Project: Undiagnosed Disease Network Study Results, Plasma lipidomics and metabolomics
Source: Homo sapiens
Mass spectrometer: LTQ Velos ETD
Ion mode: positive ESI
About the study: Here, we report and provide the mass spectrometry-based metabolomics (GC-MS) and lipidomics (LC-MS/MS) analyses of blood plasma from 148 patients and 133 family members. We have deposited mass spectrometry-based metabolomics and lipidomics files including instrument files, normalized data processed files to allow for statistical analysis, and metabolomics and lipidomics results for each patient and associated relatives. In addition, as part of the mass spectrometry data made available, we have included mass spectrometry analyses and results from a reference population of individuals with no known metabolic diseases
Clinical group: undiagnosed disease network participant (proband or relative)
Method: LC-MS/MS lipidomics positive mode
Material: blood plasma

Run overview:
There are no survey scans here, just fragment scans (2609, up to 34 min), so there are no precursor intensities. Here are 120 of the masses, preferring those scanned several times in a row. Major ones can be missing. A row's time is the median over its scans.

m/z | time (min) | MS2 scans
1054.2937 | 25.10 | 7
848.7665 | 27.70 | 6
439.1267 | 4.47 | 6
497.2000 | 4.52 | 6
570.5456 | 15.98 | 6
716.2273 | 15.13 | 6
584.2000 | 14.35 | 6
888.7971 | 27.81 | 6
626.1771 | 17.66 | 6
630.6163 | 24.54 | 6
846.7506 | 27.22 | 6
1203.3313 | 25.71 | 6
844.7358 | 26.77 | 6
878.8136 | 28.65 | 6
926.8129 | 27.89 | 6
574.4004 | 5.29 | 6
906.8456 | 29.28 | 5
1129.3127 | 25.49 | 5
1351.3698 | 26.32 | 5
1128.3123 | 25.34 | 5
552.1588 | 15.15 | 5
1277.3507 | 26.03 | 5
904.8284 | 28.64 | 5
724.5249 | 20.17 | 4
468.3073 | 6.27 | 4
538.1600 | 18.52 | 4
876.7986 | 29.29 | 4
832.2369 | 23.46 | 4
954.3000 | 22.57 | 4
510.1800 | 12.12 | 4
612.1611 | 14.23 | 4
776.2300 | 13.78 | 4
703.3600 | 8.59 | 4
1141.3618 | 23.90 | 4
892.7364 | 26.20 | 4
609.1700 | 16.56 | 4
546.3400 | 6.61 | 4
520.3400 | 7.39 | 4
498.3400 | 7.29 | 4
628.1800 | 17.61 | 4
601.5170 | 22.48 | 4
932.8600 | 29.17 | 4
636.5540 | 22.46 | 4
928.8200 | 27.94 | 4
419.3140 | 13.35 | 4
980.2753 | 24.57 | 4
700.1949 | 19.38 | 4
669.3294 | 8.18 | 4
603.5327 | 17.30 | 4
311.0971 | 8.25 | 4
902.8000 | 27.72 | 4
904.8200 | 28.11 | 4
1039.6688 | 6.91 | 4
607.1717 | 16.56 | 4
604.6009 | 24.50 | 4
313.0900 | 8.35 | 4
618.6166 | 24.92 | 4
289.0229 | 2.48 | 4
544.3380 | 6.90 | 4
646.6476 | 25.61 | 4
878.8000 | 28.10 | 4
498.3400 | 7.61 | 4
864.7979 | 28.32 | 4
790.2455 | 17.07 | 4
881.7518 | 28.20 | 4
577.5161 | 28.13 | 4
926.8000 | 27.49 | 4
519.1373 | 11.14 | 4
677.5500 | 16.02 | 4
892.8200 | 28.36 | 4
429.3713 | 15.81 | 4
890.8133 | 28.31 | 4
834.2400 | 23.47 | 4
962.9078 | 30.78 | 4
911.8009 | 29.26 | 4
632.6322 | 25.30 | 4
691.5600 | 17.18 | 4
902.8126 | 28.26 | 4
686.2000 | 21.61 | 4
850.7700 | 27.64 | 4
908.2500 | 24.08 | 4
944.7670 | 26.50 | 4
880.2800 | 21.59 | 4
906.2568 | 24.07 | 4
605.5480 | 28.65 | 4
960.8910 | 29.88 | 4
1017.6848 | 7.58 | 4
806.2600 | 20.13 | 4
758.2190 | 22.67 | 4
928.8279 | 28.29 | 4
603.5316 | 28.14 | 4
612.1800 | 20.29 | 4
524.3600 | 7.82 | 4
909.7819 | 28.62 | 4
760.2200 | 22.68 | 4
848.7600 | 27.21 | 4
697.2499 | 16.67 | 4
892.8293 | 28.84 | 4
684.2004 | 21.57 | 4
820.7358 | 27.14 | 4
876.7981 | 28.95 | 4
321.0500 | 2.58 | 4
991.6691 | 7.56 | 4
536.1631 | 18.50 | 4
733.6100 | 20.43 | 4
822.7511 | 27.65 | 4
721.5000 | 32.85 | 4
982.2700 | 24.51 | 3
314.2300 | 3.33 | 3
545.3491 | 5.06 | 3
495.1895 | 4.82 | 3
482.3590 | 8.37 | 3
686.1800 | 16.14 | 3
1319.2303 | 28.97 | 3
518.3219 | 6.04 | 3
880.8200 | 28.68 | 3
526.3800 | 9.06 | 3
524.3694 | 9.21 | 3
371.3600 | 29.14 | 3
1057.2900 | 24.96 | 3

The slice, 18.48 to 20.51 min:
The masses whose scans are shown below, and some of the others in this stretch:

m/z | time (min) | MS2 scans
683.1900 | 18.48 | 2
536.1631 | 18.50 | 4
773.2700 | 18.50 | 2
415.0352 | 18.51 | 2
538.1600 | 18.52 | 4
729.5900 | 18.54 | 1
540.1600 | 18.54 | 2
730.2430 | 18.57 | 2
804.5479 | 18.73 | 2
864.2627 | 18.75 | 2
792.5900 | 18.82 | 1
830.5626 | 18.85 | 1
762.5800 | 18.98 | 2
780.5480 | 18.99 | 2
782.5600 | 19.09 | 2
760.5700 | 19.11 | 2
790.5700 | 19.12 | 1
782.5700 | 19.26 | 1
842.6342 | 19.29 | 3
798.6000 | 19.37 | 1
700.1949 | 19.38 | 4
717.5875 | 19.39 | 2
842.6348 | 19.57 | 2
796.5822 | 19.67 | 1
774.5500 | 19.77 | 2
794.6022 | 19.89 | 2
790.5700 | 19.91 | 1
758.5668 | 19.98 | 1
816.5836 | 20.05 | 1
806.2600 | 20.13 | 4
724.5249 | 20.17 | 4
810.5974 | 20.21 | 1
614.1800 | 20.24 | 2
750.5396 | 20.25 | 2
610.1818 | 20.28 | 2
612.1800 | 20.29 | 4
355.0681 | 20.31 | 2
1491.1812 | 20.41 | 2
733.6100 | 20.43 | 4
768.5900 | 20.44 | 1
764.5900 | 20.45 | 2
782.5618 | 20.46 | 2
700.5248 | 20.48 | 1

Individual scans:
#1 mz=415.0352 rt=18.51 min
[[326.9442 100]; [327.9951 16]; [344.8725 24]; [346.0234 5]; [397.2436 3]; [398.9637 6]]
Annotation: Reads as inorganic or metal-containing ion. This scan alone may not settle the call. (p = 0.78)

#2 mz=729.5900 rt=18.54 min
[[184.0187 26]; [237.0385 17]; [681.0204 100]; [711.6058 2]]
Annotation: Tentative composition C41H82N2O6P+. This scan alone may not settle the call. Much of the strong signal is not assigned to this ion.

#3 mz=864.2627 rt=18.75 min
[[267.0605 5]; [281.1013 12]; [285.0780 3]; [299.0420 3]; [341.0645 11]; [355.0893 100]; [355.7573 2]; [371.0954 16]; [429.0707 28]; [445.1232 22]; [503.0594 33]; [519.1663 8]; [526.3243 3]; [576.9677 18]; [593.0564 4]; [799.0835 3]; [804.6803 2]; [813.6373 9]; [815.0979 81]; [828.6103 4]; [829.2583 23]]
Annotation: Reads as siloxane background ion. This scan alone may not settle the call. (p = 0.93)

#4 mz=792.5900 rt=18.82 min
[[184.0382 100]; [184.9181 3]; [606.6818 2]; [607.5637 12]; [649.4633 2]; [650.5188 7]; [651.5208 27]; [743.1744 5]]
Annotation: Fragment formulas: 607.5637 C39H75O4+, 184.0382 C11H6NO2+. Tentative composition C46H83NO7P+. (p = 0.81)

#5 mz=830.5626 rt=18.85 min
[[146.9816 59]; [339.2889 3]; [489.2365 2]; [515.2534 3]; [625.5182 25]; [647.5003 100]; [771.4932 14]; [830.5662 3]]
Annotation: Fragments: 771.4932 C43H73NaO8P+, 146.9816 C2H5NaO4P+. Likely formula C46H82NO8P ([M+Na]+, ion C46H82NNaO8P+). (p = 0.78) Likely class: Glycerophospholipids.

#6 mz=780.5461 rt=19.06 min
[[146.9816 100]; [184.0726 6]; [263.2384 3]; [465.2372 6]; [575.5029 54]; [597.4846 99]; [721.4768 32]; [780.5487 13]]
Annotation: Fragments: 575.5029 C37H67O4+, 146.9816 C2H5NaO4P+. Likely formula C42H80NO8P ([M+Na]+, ion C42H80NNaO8P+). (p = 0.83) Likely class: Glycerophospholipids.

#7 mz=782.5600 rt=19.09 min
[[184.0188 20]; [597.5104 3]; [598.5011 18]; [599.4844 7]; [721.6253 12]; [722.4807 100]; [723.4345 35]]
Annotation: Tentative composition C42H82NNaO8P+. This scan alone may not settle the call.

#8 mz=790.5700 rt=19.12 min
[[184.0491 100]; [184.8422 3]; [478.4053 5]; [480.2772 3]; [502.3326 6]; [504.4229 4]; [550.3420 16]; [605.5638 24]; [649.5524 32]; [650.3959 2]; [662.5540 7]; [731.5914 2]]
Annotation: Tentative composition C46H81NO7P+. (p = 0.52)

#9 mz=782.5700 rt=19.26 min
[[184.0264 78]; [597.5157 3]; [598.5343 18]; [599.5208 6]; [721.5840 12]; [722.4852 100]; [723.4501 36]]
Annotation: Tentative composition C44H81NO8P+. This scan alone may not settle the call.

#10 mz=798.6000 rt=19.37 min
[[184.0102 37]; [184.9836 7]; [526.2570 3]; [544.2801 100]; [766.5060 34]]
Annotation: Tentative composition C45H85NO8P+. This scan alone may not settle the call. Much of the strong signal is not assigned to this ion.

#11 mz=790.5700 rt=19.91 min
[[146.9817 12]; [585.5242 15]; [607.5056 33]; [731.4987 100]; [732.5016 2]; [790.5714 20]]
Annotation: Assigned product ions: 731.4987 C41H73NaO7P+, 585.5242 C39H69O3+, 146.9817 C2H5NaO4P+. Likely formula C44H82NO7P ([M+Na]+, ion C44H82NNaO7P+). (p = 0.77) Likely class: Glycerophospholipids.

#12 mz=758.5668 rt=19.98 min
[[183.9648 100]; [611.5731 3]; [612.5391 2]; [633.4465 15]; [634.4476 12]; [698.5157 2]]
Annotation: Tentative composition C42H81NO8P+. This scan alone may not settle the call.

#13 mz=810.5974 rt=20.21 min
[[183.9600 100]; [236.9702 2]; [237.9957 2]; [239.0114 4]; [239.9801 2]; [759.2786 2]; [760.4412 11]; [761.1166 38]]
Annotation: Composition C46H85NO8P+; not identified further. Much of the strong signal is not assigned to this ion.

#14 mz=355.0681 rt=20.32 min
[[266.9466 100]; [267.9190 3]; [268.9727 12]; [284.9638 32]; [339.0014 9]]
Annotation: Reads as siloxane background ion. This scan alone may not settle the call. (p = 0.93)

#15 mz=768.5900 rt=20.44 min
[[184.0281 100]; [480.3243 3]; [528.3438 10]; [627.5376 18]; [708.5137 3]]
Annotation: A weak lead: PC O-36:4, C44H82NO7P, [M+H]+. This scan alone may not settle the call. (p = 0.67)

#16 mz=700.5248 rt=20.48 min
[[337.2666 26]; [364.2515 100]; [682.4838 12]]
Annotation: Tentative composition C39H75NO7P+. (p = 0.87) Likely class: Glycerophospholipids.

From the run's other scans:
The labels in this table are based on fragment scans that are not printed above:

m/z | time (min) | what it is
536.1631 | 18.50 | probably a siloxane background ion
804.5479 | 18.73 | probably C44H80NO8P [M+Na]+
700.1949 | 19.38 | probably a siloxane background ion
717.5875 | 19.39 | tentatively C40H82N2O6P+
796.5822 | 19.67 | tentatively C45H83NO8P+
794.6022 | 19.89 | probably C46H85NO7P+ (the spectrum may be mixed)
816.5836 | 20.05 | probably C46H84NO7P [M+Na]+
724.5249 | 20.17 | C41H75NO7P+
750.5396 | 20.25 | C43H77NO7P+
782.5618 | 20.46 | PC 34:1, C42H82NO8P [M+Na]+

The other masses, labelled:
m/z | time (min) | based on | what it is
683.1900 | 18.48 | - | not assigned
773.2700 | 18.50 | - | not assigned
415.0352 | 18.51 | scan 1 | probably an inorganic or metal-containing ion
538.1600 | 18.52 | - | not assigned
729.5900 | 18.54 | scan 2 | tentatively C41H82N2O6P+ (the spectrum may be mixed)
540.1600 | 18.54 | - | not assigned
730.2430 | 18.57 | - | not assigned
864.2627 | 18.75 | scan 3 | probably a siloxane background ion
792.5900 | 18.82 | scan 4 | tentatively C46H83NO7P+
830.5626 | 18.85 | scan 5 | probably C46H82NO8P [M+Na]+
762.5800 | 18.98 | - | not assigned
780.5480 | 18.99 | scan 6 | probably C42H80NO8P [M+Na]+
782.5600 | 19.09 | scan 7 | tentatively C42H82NNaO8P+
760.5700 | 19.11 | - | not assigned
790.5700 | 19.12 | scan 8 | tentatively C46H81NO7P+
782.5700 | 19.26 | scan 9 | tentatively C44H81NO8P+
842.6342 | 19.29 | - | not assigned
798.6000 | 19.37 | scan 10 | tentatively C45H85NO8P+ (the spectrum may be mixed)
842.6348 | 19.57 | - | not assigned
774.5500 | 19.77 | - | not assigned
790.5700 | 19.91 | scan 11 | probably C44H82NO7P [M+Na]+
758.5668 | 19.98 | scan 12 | tentatively C42H81NO8P+
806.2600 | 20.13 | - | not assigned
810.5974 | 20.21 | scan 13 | probably C46H85NO8P+ (the spectrum may be mixed)
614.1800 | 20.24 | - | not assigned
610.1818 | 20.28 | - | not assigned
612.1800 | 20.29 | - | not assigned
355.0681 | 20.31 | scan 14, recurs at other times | probably a siloxane background ion (perhaps background, or a peak's tail)
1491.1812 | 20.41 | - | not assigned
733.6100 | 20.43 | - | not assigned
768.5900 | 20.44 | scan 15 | tentatively PC O-36:4, C44H82NO7P [M+H]+
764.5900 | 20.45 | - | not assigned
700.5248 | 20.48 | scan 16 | tentatively C39H75NO7P+